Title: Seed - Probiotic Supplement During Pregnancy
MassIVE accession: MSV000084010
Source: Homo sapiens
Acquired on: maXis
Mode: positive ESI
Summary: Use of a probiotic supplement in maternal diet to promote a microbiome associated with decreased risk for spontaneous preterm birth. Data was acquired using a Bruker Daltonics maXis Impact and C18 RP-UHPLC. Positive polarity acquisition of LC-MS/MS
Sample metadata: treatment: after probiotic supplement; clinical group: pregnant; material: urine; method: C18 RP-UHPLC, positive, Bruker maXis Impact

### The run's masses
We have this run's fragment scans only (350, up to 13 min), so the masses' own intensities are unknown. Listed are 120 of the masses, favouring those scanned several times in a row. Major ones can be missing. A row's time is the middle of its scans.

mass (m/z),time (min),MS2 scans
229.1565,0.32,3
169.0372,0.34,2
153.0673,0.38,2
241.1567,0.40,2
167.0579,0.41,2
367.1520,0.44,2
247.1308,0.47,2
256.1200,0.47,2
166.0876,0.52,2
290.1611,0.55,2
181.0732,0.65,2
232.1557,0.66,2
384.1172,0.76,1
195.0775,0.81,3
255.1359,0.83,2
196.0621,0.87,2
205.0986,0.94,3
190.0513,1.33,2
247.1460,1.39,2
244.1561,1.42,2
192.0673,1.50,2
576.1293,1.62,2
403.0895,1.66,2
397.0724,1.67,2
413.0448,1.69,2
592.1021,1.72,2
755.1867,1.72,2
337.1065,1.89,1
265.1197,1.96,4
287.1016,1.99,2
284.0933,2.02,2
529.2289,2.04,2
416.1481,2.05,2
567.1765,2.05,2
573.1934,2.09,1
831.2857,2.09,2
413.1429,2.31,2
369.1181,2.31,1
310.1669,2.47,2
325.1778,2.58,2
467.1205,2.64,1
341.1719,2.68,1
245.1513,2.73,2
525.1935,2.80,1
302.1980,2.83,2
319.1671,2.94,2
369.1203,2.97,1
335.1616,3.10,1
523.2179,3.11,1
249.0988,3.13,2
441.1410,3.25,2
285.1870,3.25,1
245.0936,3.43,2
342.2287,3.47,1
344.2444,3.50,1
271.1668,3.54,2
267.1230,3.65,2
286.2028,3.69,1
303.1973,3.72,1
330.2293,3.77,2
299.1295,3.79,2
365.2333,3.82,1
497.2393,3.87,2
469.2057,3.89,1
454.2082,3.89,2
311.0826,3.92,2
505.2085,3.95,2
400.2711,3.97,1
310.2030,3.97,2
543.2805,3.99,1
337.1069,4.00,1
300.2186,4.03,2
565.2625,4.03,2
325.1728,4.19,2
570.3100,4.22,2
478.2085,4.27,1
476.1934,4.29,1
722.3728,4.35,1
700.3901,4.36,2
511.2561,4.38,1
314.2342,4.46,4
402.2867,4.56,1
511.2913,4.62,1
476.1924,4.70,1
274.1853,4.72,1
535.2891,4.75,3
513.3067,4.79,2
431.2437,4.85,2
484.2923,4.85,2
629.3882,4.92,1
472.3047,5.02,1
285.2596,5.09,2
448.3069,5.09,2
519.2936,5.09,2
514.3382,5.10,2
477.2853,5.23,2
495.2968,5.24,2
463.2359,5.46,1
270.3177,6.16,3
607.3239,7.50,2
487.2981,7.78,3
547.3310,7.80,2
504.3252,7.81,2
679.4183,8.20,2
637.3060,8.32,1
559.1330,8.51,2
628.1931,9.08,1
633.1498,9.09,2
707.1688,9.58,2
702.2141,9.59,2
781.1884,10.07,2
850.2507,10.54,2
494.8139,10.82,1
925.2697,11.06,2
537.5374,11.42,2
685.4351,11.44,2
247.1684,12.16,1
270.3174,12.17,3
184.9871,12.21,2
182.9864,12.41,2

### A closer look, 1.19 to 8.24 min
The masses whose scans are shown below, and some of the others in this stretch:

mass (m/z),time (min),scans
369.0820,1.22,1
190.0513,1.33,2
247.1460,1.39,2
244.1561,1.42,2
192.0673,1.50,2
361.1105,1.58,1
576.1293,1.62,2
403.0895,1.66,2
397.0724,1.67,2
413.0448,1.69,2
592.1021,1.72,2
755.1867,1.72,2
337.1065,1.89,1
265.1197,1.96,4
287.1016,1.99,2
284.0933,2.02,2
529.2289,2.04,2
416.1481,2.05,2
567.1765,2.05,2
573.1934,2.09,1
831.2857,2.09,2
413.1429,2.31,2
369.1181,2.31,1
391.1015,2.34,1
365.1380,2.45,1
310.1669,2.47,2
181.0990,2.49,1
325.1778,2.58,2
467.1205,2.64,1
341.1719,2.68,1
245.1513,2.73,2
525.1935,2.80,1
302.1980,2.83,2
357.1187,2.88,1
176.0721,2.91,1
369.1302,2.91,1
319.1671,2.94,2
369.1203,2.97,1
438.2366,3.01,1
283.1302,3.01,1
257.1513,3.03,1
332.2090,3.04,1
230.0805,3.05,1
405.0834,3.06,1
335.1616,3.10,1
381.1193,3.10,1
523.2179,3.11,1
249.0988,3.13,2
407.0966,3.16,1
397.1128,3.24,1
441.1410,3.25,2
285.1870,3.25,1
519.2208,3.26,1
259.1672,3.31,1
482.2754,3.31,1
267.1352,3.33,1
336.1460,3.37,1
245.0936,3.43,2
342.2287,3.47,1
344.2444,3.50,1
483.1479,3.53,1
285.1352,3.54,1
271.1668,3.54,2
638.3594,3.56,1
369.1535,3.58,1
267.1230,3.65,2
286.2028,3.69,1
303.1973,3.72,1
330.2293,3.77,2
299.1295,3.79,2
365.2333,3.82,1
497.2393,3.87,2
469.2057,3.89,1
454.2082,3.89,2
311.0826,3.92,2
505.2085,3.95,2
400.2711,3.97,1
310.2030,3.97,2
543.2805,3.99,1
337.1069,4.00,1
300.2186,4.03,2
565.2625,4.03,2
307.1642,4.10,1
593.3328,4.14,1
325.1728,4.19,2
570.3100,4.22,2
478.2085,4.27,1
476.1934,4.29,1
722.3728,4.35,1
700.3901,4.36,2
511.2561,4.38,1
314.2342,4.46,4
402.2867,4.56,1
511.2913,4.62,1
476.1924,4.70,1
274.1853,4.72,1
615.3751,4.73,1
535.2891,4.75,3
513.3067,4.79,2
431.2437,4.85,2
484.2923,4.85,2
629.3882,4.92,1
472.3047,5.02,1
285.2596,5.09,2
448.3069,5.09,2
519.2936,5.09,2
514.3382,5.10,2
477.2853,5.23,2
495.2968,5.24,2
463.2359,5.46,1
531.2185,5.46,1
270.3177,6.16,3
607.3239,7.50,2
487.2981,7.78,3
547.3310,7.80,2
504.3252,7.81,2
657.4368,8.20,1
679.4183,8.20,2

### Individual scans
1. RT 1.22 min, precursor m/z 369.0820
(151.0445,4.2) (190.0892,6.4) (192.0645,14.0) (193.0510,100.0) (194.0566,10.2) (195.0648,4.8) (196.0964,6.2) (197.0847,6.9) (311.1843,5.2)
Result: Ion formula probably C16H17O10+. Confidence 0.77.
Annotated peaks: 193.0510: C10H9O4+ (loss of C6H8O6)
Chance of each structure for C16H16O10 [M+H]+: Cc1cc(=O)oc2c(OC3OC(C(=O)O)C(O)C(O)C3O)c(O)ccc12 (0.13) | O=C(O)C1OC(Oc2ccc3cc(CO)oc(=O)c3c2)C(O)C(O)C1O (0.03) | other (0.84)

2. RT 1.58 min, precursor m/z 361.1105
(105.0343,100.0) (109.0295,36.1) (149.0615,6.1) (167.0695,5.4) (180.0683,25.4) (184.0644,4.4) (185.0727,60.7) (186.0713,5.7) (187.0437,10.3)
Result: Not annotated.

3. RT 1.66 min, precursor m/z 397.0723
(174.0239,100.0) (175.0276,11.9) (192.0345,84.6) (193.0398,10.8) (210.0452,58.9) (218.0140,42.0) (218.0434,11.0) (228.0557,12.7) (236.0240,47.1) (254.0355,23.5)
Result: Ranked ion formulas (unconfirmed): C16H17N2O8S+, score 0.37.

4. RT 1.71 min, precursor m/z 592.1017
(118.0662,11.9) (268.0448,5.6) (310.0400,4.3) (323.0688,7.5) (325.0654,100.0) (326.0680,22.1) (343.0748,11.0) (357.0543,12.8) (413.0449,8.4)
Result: Low-mass fragments fit 118.0662 C8H8N+. Ranked ion formulas (unconfirmed): C22H26NO16S+, score 0.37.

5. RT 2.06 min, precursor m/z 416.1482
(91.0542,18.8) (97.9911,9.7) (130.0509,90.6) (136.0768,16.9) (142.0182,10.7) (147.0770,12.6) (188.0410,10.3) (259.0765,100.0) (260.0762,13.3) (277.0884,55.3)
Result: Low-mass fragments fit 147.0770 C5H11N2O3+, 130.0509 C5H8NO3+.

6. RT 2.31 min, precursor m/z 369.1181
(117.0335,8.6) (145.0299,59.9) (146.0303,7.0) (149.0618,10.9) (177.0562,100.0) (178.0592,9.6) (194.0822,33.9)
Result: [M+H]+ of C17H20O9: 3-O-Feruloylquinic acid, COc1cc(C=CC(=O)OC2CC(O)(C(=O)O)CC(O)C2O)ccc1O, or an isomer much like it. Confidence 0.92. Likely class: Organooxygen compounds.
Annotated peaks: 117.0335: C8H5O+ | 145.0299: C9H5O2+ | 149.0618: C9H9O2+ | 177.0562: C10H9O3+ (loss of C7H12O6)
Chance of each structure for C17H20O9 [M+H]+: 3-O-Feruloylquinic acid, COc1cc(C=CC(=O)OC2CC(O)(C(=O)O)CC(O)C2O)ccc1O (0.33) | COc1ccc(C=CC(=O)OC2CC(O)(C(=O)O)CC(O)C2O)cc1O (0.08) | 4-Feruloylquinic acid, COc1cc(C=CC(=O)OC2C(O)CC(O)(C(=O)O)CC2O)ccc1O (0.04) | other (0.55)

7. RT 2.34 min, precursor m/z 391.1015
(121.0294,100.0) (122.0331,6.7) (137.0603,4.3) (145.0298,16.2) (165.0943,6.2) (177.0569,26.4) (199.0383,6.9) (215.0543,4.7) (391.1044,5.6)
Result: Appears at about the same time as scan 6, and the two masses fit one molecule, C17H20O9, as [M+H]+ there and [M+Na]+ here. [M+Na]+ of C17H20O9; best candidate, uncertain: 3-O-Feruloylquinic acid, COc1cc(C=CC(=O)OC2CC(O)(C(=O)O)CC(O)C2O)ccc1O. Another ion of the same compound would help confirm this. Confidence 0.64.
Annotated peaks: 121.0294: C7H5O2+ | 137.0603: C8H9O2+ | 145.0298: C9H5O2+ | 177.0569: C10H9O3+ | 199.0383: C10H8NaO3+ (loss of C7H12O6) | 215.0543: C7H12NaO6+ (loss of C10H8O3) | 391.1044: C17H20NaO9+ (precursor)

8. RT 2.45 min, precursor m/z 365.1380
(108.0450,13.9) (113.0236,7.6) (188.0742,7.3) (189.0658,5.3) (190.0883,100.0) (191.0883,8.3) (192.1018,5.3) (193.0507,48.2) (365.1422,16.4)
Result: Low-mass fragments fit 113.0236 C5H5O3+. Ranked ion formulas (unconfirmed): C17H21N2O7+, score 0.20.

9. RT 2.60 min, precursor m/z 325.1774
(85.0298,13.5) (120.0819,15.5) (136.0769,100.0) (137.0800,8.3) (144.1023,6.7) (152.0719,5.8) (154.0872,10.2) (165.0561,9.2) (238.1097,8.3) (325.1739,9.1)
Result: Low-mass fragments fit 120.0819 C8H10N+, 85.0298 C4H5O2+. Commonly read as 120.0819 (phenylalanine immonium), though other structures fit. Ranked ion formulas (unconfirmed): C16H25N2O5+, score 0.49.

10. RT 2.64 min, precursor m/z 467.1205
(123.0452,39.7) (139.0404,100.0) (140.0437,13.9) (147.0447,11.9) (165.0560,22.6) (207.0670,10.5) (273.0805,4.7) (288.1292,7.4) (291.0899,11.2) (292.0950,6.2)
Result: [M+H]+ of C21H22O12; a weak lead is Epicatechin-7-glucuronide, O=C(O)C1OC(Oc2cc(O)c3c(c2)OC(c2ccc(O)c(O)c2)C(O)C3)C(O)C(O)C1O or something close to it. Confidence 0.51. Likely class: Flavonoids.
Annotated peaks: 123.0452: C7H7O2+ | 139.0404: C7H7O3+ | 147.0447: C9H7O2+ | 165.0560: C9H9O3+ | 207.0670: C11H11O4+ | 291.0899: C15H15O6+ (loss of C6H8O6)

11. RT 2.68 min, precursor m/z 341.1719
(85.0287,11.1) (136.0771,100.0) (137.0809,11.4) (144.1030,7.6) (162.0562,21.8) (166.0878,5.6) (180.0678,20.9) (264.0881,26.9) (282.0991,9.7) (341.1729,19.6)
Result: Low-mass fragments fit 85.0287 C4H5O2+. Ranked ion formulas (unconfirmed): C16H25N2O6+, score 0.15.

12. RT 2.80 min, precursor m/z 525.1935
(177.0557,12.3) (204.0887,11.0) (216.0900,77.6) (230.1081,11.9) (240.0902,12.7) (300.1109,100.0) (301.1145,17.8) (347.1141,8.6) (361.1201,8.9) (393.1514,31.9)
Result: [M+H]+ of C21H28N6O10; best candidate, uncertain: COC(=O)NC(C(=O)OC)C(O)Cc1c(C)nc2n(C)c3c(ncn3C3OC(CO)C(O)C3O)c(=O)n12. Confidence 0.55.
Annotated peaks: 177.0557: C10H9O3+ | 216.0900: C10H10N5O+ | 230.1081: C13H14N2O2+• | 393.1514: C15H25N2O10+ (loss of C6H4N4)
Chance of each structure for C21H28N6O10 [M+H]+: COC(=O)NC(C(=O)OC)C(O)Cc1c(C)nc2n(C)c3c(ncn3C3OC(CO)C(O)C3O)c(=O)n12 (0.55) | other (0.45)

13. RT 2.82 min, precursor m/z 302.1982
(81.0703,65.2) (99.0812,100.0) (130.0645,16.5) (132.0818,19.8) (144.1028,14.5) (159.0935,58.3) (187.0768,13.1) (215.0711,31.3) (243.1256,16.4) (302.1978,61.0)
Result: Ion formula probably C15H28NO5+. Confidence 0.87.
Annotated peaks: 81.0703: C6H9+ | 99.0812: C6H11O+ | 132.0818: C9H10N+ | 144.1028: C7H14NO2+ (loss of C8H14O3) | 243.1256: C12H19O5+ (loss of C3H9N) | 302.1978: C15H28NO5+ (precursor)

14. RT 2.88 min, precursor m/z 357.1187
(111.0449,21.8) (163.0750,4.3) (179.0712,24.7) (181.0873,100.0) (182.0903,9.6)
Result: C16H21O9+; most likely C16H20O9 as [M+H]+. No structure assigned. Confidence 0.85. Likely class: Organooxygen compounds.
Annotated peaks: 111.0449: C6H7O2+ | 179.0712: C10H11O3+ (loss of C6H10O6) | 181.0873: C10H13O3+ (loss of C6H8O6)

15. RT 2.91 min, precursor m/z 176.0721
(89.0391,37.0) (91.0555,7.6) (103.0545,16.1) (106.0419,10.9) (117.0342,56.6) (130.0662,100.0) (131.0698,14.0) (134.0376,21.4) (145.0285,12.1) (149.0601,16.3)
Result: C10H10NO2+; most likely C10H9NO2 as [M+H]+. No structure assigned. A better scan would help confirm this. Confidence 0.89.
Annotated peaks: 89.0391: C7H5+ (loss of C3H5NO2) | 91.0555: C7H7+ (loss of C3H3NO2) | 103.0545: C8H7+ (loss of C2H3NO2) | 106.0419: C7H6O+• | 117.0342: C8H5O+ (loss of C2H5NO) | 130.0662: C9H8N+ (loss of CH2O2) | 134.0376: C8H6O2+• | 145.0285: C9H5O2+ (loss of CH5N) | 149.0601: C9H9O2+ (loss of HCN)

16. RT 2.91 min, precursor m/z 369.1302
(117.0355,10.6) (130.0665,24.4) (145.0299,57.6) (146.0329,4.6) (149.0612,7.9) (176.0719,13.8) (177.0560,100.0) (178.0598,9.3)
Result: C16H21N2O8+; most likely C16H17NO8 as [M+NH4]+. No structure assigned. Confidence 0.74.
Annotated peaks: 117.0355: C8H5O+ | 130.0665: C9H8N+ | 145.0299: C9H5O2+ | 149.0612: C9H9O2+ | 176.0719: C10H10NO2+ (loss of C6H11NO6) | 177.0560: C10H9O3+ (loss of C6H12N2O5)
Chance of each structure for C16H17NO8 [M+NH4]+: Indolylacetylglucuronide, O=C(Cc1c[nH]c2ccccc12)OC1OC(C(=O)O)C(O)C(O)C1O (0.13) | O=C(O)Cc1cn(C2OC(C(=O)O)C(O)C(O)C2O)c2ccccc12 (in silico) (0.04) | other (0.83)

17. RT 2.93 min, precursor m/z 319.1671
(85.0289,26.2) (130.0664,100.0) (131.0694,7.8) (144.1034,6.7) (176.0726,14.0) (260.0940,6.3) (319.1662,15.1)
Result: [M+H]+ of C17H22N2O4; best candidate, uncertain: C[N+](C)(C)CC(CC(=O)[O-])OC(=O)Cc1c[nH]c2ccccc12. Confidence 0.64. Likely class: Indoles and derivatives.
Annotated peaks: 85.0289: C4H5O2+ | 130.0664: C9H8N+ (loss of C8H15NO4) | 144.1034: C7H14NO2+ (loss of C10H9NO2) | 176.0726: C10H10NO2+ (loss of C7H13NO2) | 260.0940: C14H14NO4+ (loss of C3H9N) | 319.1662: C17H23N2O4+ (precursor)
Chance of each structure for C17H22N2O4 [M+H]+: C[N+](C)(C)CC(CC(=O)[O-])OC(=O)Cc1c[nH]c2ccccc12 (0.64) | other (0.36)

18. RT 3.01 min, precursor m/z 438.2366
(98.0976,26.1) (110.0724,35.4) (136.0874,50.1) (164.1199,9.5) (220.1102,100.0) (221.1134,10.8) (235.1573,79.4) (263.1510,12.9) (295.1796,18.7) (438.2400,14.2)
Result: Mass differences fit C8H13NO5 to 235.1573. Low-mass fragments fit 98.0976 C6H12N+.

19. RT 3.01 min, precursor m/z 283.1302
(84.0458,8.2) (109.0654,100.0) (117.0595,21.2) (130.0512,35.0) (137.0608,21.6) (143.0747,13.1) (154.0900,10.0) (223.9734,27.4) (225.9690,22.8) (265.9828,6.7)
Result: C13H19N2O5+; most likely C13H18N2O5 as [M+H]+. No structure assigned. A better scan would help confirm this. Confidence 0.84.
Annotated peaks: 84.0458: C4H6NO+ (loss of C9H13NO4) | 109.0654: C7H9O+ (loss of C6H10N2O4) | 130.0512: C5H8NO3+ (loss of C8H11NO2) | 137.0608: C8H9O2+ (loss of C5H10N2O3) | 143.0747: C10H9N+•

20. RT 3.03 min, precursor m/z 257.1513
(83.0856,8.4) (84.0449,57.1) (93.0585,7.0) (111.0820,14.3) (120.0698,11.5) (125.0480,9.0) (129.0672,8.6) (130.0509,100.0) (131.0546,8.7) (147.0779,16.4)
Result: Ion formula probably C12H21N2O4+. Confidence 0.60.
Annotated peaks: 83.0856: C6H11+ (loss of C6H10N2O4) | 84.0449: C4H6NO+ (loss of C8H15NO3) | 111.0820: C7H11O+ (loss of C5H10N2O3) | 120.0698: C7H8N2+• | 129.0672: C5H9N2O2+ (loss of C7H12O2) | 130.0509: C5H8NO3+ (loss of C7H13NO) | 147.0779: C5H11N2O3+ (loss of C7H10O)
Chance of each structure for C12H20N2O4 [M+H]+: 5-amino-2-(hept-2-enoylamino)-5-oxopentanoic acid, CCCCC=CC(=O)NC(CCC(N)=O)C(=O)O (in silico) (0.11) | N(2)-[(2E)-3-methylhex-2-enoyl]-glutamine, CCCC(C)=CC(=O)NC(CCC(N)=O)C(=O)O (0.04) | other (0.85)

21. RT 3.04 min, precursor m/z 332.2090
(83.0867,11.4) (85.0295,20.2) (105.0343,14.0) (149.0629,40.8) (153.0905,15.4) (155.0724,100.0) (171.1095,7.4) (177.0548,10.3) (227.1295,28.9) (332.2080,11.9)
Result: The ion is C16H30NO6+. A better scan would help confirm this. Confidence 0.96.
Annotated peaks: 83.0867: C6H11+ | 85.0295: C4H5O2+ | 105.0343: C7H5O+ | 155.0724: C8H11O3+ (loss of C8H19NO3) | 177.0548: C10H9O3+ | 227.1295: C12H19O4+ (loss of C4H11NO2) | 332.2080: C16H30NO6+ (precursor)

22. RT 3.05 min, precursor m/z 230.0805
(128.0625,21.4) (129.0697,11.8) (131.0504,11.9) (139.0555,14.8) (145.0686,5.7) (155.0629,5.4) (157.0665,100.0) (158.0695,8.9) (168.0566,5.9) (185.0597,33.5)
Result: C11H13NNaO3+; most likely C11H13NO3 as [M+Na]+. No structure assigned. Another ion of the same compound would help confirm this. Confidence 0.87.
Annotated peaks: 128.0625: C10H8+• | 131.0504: C9H7O+ (loss of C2H6NNaO2) | 139.0555: C11H7+ | 157.0665: C11H9O+ | 185.0597: C10H10NaO2+ (loss of CH3NO)

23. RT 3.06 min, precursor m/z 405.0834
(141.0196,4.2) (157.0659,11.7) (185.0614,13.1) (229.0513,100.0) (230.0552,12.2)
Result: C19H17O10+; most likely C19H16O10 as [M+H]+. No structure assigned. Confidence 0.99. Likely class: Organooxygen compounds.
Annotated peaks: 141.0196: C6H5O4+ | 157.0659: C11H9O+ | 185.0614: C12H9O2+ | 229.0513: C13H9O4+ (loss of C6H8O6)
Chance of each structure for C19H16O10 [M+H]+: urolithin A 8-O-glucuronide, O=C(O)C1OC(Oc2ccc3c(c2)c(=O)oc2cc(O)ccc23)C(O)C(O)C1O (0.22) | O=C(O)C1OC(Oc2ccc3c(c2)oc(=O)c2cc(O)ccc23)C(O)C(O)C1O (0.17) | other (0.61)

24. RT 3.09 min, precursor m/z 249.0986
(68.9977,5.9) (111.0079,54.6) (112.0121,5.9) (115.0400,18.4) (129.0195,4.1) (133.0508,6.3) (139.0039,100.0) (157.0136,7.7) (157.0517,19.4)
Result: C10H17O7+; most likely C10H16O7 as [M+H]+. No structure assigned. Some main peaks are unassigned, so the spectrum may be mixed.

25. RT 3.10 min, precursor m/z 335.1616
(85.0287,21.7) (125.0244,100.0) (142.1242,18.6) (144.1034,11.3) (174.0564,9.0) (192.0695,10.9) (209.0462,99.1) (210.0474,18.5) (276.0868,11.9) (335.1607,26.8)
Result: Ion formula probably C17H23N2O5+. Confidence 0.61.
Annotated peaks: 85.0287: C4H5O2+ | 125.0244: C6H5O3+ | 142.1242: C8H16NO+ (loss of C9H7NO4) | 144.1034: C7H14NO2+ (loss of C10H9NO3) | 174.0564: C10H8NO2+ (loss of C7H15NO3) | 209.0462: C10H9O5+ (loss of C7H14N2) | 276.0868: C14H14NO5+ (loss of C3H9N) | 335.1607: C17H23N2O5+ (precursor)
Chance of each structure for C17H22N2O5 [M+H]+: C[N+](C)(C)CC(CC(=O)[O-])OC(=O)c1ccc(Cn2cccc2)o1 (in silico) (0.16) | other (0.84)

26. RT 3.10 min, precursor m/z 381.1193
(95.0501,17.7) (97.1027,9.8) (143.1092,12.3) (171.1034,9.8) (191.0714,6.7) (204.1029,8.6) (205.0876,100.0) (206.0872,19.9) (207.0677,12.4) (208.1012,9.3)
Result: Ion formula probably C18H21O9+. Confidence 0.76.
Annotated peaks: 95.0501: C6H7O+ | 97.1027: C7H13+ | 171.1034: C9H15O3+ | 191.0714: C11H11O3+ (loss of C7H10O6) | 205.0876: C12H13O3+ (loss of C6H8O6) | 207.0677: C11H11O4+ (loss of C7H10O5)

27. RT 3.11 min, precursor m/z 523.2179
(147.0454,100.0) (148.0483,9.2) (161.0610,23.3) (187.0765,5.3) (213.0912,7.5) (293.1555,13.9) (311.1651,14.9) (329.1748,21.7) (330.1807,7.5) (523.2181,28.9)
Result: Ion formula probably C26H35O11+. Confidence 0.54.
Annotated peaks: 147.0454: C9H7O2+ | 161.0610: C10H9O2+ | 187.0765: C12H11O2+ | 213.0912: C14H13O2+ | 293.1555: C20H21O2+ | 311.1651: C20H23O3+ | 329.1748: C20H25O4+ (loss of C6H10O7) | 523.2181: C26H35O11+ (precursor)

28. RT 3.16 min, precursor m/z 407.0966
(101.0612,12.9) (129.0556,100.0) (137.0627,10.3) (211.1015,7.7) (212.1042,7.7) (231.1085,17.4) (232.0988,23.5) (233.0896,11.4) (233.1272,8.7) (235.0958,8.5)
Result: Low-mass fragments fit 101.0612 C5H9O2+.

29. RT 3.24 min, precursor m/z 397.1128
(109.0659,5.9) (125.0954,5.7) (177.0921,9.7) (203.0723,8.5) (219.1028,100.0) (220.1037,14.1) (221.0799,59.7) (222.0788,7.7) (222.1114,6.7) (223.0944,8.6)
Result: The ion is C16H22NaO10+. A better scan would help confirm this. Confidence 0.94.
Annotated peaks: 109.0659: C7H9O+ | 125.0954: C6H14NaO+ | 177.0921: C11H13O2+ | 203.0723: C12H11O3+ | 219.1028: C13H15O3+ (loss of C3H7NaO7) | 221.0799: C10H14NaO4+ (loss of C6H8O6) | 223.0944: C10H16NaO4+ (loss of C6H6O6)

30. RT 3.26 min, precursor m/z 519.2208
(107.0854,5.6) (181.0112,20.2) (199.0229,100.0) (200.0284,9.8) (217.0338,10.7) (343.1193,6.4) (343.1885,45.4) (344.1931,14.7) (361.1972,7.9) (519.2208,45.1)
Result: Ion formula probably C25H36NaO10+. Confidence 0.70.
Annotated peaks: 107.0854: C8H11+ | 181.0112: C6H6NaO5+ | 199.0229: C6H8NaO6+ | 217.0338: C6H10NaO7+ | 343.1193: C17H20NaO6+ (loss of C8H16O4) | 343.1885: C19H28NaO4+ (loss of C6H8O6) | 519.2208: C25H36NaO10+ (precursor)

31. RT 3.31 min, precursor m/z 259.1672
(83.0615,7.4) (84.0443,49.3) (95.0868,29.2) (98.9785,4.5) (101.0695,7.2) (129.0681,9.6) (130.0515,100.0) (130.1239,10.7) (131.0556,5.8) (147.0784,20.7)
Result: [M+H]+ of C12H22N2O4; a weak lead is 4-methylhexanoylglutamine, CCC(C)CCC(=O)NC(CCC(N)=O)C(=O)O or something close to it. Confidence 0.52. Likely class: Carboxylic acids and derivatives.
Annotated peaks: 83.0615: C4H7N2+ (loss of C8H16O4) | 84.0443: C4H6NO+ (loss of C8H17NO3) | 95.0868: C7H11+ (loss of C5H12N2O4) | 130.0515: C5H8NO3+ (loss of C7H15NO) | 130.1239: C7H16NO+ (loss of C5H7NO3) | 147.0784: C5H11N2O3+ (loss of C7H12O)

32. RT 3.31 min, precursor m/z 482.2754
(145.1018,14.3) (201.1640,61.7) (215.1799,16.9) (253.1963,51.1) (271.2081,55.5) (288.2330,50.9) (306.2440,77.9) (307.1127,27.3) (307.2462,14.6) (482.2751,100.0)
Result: C25H40NO8+; most likely C25H39NO8 as [M+H]+. No structure assigned. Confidence 0.85. Likely class: Steroids and steroid derivatives.
Annotated peaks: 145.1018: C11H13+ | 201.1640: C15H21+ | 215.1799: C16H23+ | 253.1963: C19H25+ | 271.2081: C19H27O+ | 288.2330: C19H30NO+ (loss of C6H10O7) | 306.2440: C19H32NO2+ (loss of C6H8O6) | 482.2751: C25H40NO8+ (precursor)

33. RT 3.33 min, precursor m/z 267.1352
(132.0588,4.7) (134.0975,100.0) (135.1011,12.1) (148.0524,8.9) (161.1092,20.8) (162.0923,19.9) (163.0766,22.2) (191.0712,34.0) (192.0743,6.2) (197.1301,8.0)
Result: C13H19N2O4+; most likely C13H18N2O4 as [M+H]+. No structure assigned. Confidence 0.84. Likely class: Carboxylic acids and derivatives. A better scan would help confirm this.
Annotated peaks: 134.0975: C9H12N+ (loss of C4H7NO4) | 161.1092: C10H13N2+ (loss of C3H6O4) | 162.0923: C10H12NO+ (loss of C3H7NO3) | 163.0766: C10H11O2+ (loss of C3H8N2O2) | 191.0712: C11H11O3+ (loss of C2H8N2O) | 197.1301: C10H17N2O2+ (loss of C3H2O2)
Chance of each structure for C13H18N2O4 [M+H]+: CC(=O)NC(CCCCn1cccc1C=O)C(=O)O (in silico) (0.18) | other (0.82)

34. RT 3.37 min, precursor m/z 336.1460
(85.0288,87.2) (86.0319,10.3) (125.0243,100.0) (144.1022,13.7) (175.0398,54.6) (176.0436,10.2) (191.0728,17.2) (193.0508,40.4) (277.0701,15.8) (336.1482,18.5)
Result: C17H22NO6+; most likely C17H21NO6 as [M+H]+. No structure assigned. Confidence 0.79.
Annotated peaks: 85.0288: C4H5O2+ | 125.0243: C6H5O3+ | 144.1022: C7H14NO2+ (loss of C10H8O4) | 175.0398: C10H7O3+ (loss of C7H15NO3) | 191.0728: C11H11O3+ (loss of C6H11NO3) | 193.0508: C10H9O4+ (loss of C7H13NO2) | 336.1482: C17H22NO6+ (precursor)
Chance of each structure for C17H21NO6 [M+H]+: C[N+](C)(C)CC(CC(=O)[O-])OC(=O)c1ccc(Cc2ccco2)o1 (in silico) (0.17) | C[N+](C)(C)CC(CC(=O)[O-])OC(=O)C=CC=CC(=O)c1ccco1 (in silico) (0.03) | other (0.80)

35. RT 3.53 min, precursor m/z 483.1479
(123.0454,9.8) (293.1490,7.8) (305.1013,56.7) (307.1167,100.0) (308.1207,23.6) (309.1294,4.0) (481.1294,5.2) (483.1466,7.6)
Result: Ion formula probably C20H28NaO12+. Confidence 0.70.
Annotated peaks: 123.0454: C7H7O2+ | 305.1013: C14H18NaO6+ (loss of C6H10O6) | 307.1167: C14H20NaO6+ (loss of C6H8O6) | 483.1466: C20H28NaO12+ (precursor)

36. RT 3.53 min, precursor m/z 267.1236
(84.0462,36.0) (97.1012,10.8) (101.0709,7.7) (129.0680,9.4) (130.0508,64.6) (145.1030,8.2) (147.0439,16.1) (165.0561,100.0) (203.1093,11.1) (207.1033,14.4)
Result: Ion formula probably C14H19O5+. Another ion of the same compound would help confirm this. Confidence 0.90.
Annotated peaks: 97.1012: C7H13+ (loss of C7H6O5) | 145.1030: C11H13+ (loss of C3H6O5) | 165.0561: C9H9O3+ (loss of C5H10O2) | 203.1093: C13H15O2+ (loss of CH2O2 + H2O) | 207.1033: C12H15O3+ (loss of C2H4O2)

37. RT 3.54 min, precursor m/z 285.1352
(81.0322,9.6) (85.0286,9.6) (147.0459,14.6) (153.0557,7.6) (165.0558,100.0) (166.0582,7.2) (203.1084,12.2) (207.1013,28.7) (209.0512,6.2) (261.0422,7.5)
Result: C14H21O6+; most likely C14H20O6 as [M+H]+. No structure assigned. A better scan would help confirm this. Confidence 0.80.
Annotated peaks: 85.0286: C4H5O2+ | 147.0459: C9H7O2+ | 153.0557: C8H9O3+ (loss of C6H12O3) | 165.0558: C9H9O3+ (loss of C5H12O3) | 203.1084: C13H15O2+

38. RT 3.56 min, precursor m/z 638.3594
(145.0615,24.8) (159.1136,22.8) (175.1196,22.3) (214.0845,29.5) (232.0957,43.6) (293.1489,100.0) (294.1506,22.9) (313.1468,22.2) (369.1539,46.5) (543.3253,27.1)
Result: Low-mass fragments fit 145.0615 C5H9N2O3+.

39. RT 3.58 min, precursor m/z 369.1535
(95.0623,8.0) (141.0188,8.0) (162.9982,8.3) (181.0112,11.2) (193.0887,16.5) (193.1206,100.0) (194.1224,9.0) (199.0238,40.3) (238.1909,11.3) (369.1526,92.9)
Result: C16H26NaO8+; most likely C16H26O8 as [M+Na]+. No structure assigned. Confidence 0.90.
Annotated peaks: 141.0188: C6H5O4+ | 181.0112: C6H6NaO5+ (loss of C10H20O3) | 193.0887: C11H13O3+ | 193.1206: C10H18NaO2+ (loss of C6H8O6) | 369.1526: C16H26NaO8+ (precursor)

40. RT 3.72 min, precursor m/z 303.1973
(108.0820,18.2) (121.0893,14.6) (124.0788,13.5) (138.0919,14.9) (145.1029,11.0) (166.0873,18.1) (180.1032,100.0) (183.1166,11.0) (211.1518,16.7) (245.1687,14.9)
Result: C19H27O3+; most likely C19H26O3 as [M+H]+. No structure assigned. Some main peaks are unassigned, so the spectrum may be mixed.

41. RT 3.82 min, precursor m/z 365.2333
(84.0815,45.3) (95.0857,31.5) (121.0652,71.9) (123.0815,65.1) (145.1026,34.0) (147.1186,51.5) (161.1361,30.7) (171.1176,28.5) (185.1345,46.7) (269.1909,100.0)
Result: Low-mass fragments fit 147.1186 C11H15+, 145.1026 C11H13+, 84.0815 C5H10N+. Commonly read as 84.0815 (lysine or pipecolate immonium), though other structures fit.

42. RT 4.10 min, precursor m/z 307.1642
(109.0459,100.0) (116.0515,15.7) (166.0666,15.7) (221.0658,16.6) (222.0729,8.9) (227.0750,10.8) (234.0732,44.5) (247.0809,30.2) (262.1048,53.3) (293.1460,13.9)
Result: The ion is C14H24N2NaO4+. Another ion of the same compound would help confirm this.

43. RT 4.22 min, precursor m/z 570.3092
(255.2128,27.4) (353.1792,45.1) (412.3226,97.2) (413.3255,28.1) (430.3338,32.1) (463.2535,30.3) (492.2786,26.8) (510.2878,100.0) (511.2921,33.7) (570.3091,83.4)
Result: C29H48NO8S+; most likely C29H47NO8S as [M+H]+. No structure assigned. Confidence 0.89. Likely class: Steroids and steroid derivatives. A better scan would help confirm this.
Annotated peaks: 255.2128: C19H27+ | 353.1792: C19H29O4S+ | 412.3226: C27H42NO2+ (loss of C2H6O6S) | 430.3338: C27H44NO3+ (loss of C2H4O5S) | 463.2535: C26H39O5S+ (loss of C3H9NO3) | 570.3091: C29H48NO8S+ (precursor)

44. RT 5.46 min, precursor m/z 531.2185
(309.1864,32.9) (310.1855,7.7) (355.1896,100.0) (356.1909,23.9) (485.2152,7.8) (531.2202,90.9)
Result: C26H36NaO10+; most likely C26H36O10 as [M+Na]+. No structure assigned. Confidence 0.90.
Annotated peaks: 355.1896: C20H28NaO4+ (loss of C6H8O6) | 485.2152: C25H34NaO8+ (loss of CH2O2) | 531.2202: C26H36NaO10+ (precursor)

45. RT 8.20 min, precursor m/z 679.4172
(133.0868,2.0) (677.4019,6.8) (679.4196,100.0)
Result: Ion formula probably C39H60NaO8+. A better scan would help confirm this.

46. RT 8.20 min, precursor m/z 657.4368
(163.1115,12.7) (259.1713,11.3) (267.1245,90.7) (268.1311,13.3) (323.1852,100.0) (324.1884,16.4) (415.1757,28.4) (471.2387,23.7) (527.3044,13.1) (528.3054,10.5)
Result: [M+H]+ of C39H60O8; best candidate, uncertain: CC(C)(C)c1cc(CCC(=O)OCC(CO)(CO)COC(=O)CCc2cc(C(C)(C)C)c(O)c(C(C)(C)C)c2)cc(C(C)(C)C)c1O. Confidence 0.64. Likely class: Benzene and substituted derivatives.
Annotated peaks: 259.1713: C17H23O2+ | 267.1245: C14H19O5+ | 268.1311: C14H20O5+• | 323.1852: C18H27O5+ | 415.1757: C23H27O7+ | 471.2387: C27H35O7+ (loss of C12H26O) | 527.3044: C31H43O7+ (loss of C8H18O)
Chance of each structure for C39H60O8 [M+H]+: CC(C)(C)c1cc(CCC(=O)OCC(CO)(CO)COC(=O)CCc2cc(C(C)(C)C)c(O)c(C(C)(C)C)c2)cc(C(C)(C)C)c1O (0.64) | CC(C)(C)c1cc(CCC(=O)OCC(C)(COC(=O)CCc2cc(C(C)(C)C)c(O)c(C(C)(C)C)c2)C(O)O)cc(C(C)(C)C)c1O (0.07) | other (0.29)

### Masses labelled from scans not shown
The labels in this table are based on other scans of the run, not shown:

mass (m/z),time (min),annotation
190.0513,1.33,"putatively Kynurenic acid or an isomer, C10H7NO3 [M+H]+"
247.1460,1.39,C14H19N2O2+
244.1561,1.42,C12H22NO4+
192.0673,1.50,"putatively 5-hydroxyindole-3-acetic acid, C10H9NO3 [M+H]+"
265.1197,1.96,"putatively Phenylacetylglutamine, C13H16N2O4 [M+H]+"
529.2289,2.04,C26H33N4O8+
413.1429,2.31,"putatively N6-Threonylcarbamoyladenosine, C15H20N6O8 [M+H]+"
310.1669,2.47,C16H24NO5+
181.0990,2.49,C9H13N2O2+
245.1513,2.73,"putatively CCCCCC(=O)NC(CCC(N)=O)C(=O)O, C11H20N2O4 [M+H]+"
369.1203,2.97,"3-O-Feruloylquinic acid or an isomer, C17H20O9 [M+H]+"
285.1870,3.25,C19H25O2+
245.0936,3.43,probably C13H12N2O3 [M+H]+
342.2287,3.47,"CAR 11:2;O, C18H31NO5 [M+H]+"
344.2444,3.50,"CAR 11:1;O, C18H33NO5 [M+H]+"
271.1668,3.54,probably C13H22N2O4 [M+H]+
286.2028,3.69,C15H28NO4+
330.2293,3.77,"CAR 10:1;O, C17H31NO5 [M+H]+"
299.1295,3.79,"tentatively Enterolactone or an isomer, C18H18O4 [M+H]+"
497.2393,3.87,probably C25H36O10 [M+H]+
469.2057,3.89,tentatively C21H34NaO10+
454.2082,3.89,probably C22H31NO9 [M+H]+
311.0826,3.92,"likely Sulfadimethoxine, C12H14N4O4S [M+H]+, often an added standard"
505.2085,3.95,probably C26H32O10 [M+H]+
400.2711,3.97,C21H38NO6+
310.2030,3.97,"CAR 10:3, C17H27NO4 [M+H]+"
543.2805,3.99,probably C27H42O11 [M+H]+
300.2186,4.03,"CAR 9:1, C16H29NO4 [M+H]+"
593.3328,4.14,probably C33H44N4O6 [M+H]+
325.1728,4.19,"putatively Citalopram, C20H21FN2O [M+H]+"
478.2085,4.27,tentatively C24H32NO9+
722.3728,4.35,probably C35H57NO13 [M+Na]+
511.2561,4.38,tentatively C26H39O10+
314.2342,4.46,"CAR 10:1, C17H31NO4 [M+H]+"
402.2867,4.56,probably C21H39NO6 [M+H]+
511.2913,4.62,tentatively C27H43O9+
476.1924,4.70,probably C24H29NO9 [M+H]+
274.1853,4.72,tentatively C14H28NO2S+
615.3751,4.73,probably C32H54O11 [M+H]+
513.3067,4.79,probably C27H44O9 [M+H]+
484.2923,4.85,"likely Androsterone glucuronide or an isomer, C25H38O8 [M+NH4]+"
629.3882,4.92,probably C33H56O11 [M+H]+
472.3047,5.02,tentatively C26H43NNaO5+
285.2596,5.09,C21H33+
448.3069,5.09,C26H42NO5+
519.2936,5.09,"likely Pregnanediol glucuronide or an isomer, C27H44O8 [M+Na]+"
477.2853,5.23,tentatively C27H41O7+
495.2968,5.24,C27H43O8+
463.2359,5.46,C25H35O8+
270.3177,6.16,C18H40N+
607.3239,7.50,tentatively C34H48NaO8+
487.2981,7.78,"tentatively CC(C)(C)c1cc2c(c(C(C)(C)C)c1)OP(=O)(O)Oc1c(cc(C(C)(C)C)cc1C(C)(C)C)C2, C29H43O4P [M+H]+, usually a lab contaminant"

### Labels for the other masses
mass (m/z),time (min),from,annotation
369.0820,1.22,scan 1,tentatively C16H17O10+
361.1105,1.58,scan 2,unknown
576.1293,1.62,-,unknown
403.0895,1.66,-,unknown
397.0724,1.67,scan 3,unknown
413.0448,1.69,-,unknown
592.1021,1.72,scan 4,unknown
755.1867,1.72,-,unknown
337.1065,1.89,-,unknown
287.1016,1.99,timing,probably [M+Na]+ of the molecule that gives 265.1197 (putatively Phenylacetylglutamine)
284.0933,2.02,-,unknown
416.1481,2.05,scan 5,unknown
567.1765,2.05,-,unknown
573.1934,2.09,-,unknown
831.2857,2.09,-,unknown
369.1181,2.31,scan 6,"3-O-Feruloylquinic acid or an isomer, C17H20O9 [M+H]+"
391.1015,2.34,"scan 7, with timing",probably [M+Na]+ of the molecule that gives 369.1181 (3-O-Feruloylquinic acid or an isomer)
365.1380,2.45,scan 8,unknown
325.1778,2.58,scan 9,unknown
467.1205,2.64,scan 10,"tentatively Epicatechin-7-glucuronide or an isomer, C21H22O12 [M+H]+"
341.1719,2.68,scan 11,unknown
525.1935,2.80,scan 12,"tentatively COC(=O)NC(C(=O)OC)C(O)Cc1c(C)nc2n(C)c3c(ncn3C3OC(CO)C(O)C3O)c(=O)n12, C21H28N6O10 [M+H]+"
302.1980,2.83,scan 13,tentatively C15H28NO5+
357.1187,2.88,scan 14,probably C16H20O9 [M+H]+
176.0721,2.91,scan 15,probably C10H9NO2 [M+H]+
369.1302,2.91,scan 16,probably C16H17NO8 [M+NH4]+
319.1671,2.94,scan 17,"tentatively C[N+](C)(C)CC(CC(=O)[O-])OC(=O)Cc1c[nH]c2ccccc12, C17H22N2O4 [M+H]+"
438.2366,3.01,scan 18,unknown
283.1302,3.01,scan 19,probably C13H18N2O5 [M+H]+
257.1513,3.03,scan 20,tentatively C12H21N2O4+
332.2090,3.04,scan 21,probably C16H30NO6+
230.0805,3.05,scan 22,probably C11H13NO3 [M+Na]+
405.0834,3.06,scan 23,probably C19H16O10 [M+H]+
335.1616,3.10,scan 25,tentatively C17H23N2O5+
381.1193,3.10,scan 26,tentatively C18H21O9+
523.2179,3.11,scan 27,tentatively C26H35O11+
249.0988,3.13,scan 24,probably C10H16O7 [M+H]+ (the spectrum may be mixed)
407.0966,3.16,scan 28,unknown
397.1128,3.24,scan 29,probably C16H22NaO10+
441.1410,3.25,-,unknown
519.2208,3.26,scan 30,tentatively C25H36NaO10+
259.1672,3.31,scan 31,"tentatively 4-methylhexanoylglutamine or an isomer, C12H22N2O4 [M+H]+"
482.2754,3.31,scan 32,probably C25H39NO8 [M+H]+
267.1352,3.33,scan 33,probably C13H18N2O4 [M+H]+
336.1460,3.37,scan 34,probably C17H21NO6 [M+H]+
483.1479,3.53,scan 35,tentatively C20H28NaO12+
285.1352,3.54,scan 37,probably C14H20O6 [M+H]+
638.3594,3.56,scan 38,unknown
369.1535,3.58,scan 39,probably C16H26O8 [M+Na]+
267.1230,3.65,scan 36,tentatively C14H19O5+
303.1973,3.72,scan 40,probably C19H26O3 [M+H]+ (the spectrum may be mixed)
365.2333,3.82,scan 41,unknown
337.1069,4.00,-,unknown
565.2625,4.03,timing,probably [M+Na]+ of the molecule that gives 543.2805 (C27H42O11)
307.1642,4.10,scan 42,probably C14H24N2NaO4+
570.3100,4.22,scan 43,probably C29H47NO8S [M+H]+
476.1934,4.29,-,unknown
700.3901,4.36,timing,probably [M+H]+ of the molecule that gives 722.3728 (C35H57NO13)
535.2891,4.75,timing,probably [M+Na]+ of the molecule that gives 513.3067 (C27H44O9)
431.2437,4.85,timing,probably [M+H-2H2O]+ of the molecule that gives 484.2923 (likely Androsterone glucuronide or an isomer)
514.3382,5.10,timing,probably [M+NH4]+ of the molecule that gives 519.2936 (likely Pregnanediol glucuronide or an isomer)
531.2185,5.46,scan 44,probably C26H36O10 [M+Na]+
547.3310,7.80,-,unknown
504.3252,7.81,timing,"probably [M+NH4]+ of the molecule that gives 487.2981 (C29H43O4P), usually a lab contaminant"
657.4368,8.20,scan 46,"tentatively CC(C)(C)c1cc(CCC(=O)OCC(CO)(CO)COC(=O)CCc2cc(C(C)(C)C)c(O)c(C(C)(C)C)c2)cc(C(C)(C)C)c1O, C39H60O8 [M+H]+, usually a lab contaminant"
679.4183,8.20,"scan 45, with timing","probably [M+Na]+ of the molecule that gives 657.4368 (C39H60O8), usually a lab contaminant"

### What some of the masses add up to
- At 1.96 min, 2 masses probably come from one molecule, putatively Phenylacetylglutamine (C13H16N2O4): 265.1197 [M+H]+ and 287.1016 [M+Na]+.
- At 2.31 min, 2 masses probably come from one molecule, 3-O-Feruloylquinic acid or an isomer (C17H20O9): 369.1181 [M+H]+ and 391.1015 [M+Na]+.
- At 3.99 min, 2 masses probably come from one molecule, C27H42O11: 543.2805 [M+H]+ and 565.2625 [M+Na]+.
- At 4.35 min, 2 masses probably come from one molecule, C35H57NO13: 722.3728 [M+Na]+ and 700.3901 [M+H]+.
- At 4.79 min, 2 masses probably come from one molecule, C27H44O9: 513.3067 [M+H]+ and 535.2891 [M+Na]+.
- At 4.85 min, 2 masses probably come from one molecule, likely Androsterone glucuronide or an isomer (C25H38O8): 484.2923 [M+NH4]+ and 431.2437 [M+H-2H2O]+.
- At 5.09 min, 2 masses probably come from one molecule, likely Pregnanediol glucuronide or an isomer (C27H44O8): 519.2936 [M+Na]+ and 514.3382 [M+NH4]+.
- At 7.78 min, 2 masses probably come from one molecule, tentatively CC(C)(C)c1cc2c(c(C(C)(C)C)c1)OP(=O)(O)Oc1c(cc(C(C)(C)C)cc1C(C)(C)C)C2 (C29H43O4P), usually a lab contaminant: 487.2981 [M+H]+ and 504.3252 [M+NH4]+.
- At 8.20 min, 2 masses probably come from one molecule, tentatively CC(C)(C)c1cc(CCC(=O)OCC(CO)(CO)COC(=O)CCc2cc(C(C)(C)C)c(O)c(C(C)(C)C)c2)cc(C(C)(C)C)c1O (C39H60O8), usually a lab contaminant: 657.4368 [M+H]+ and 679.4183 [M+Na]+.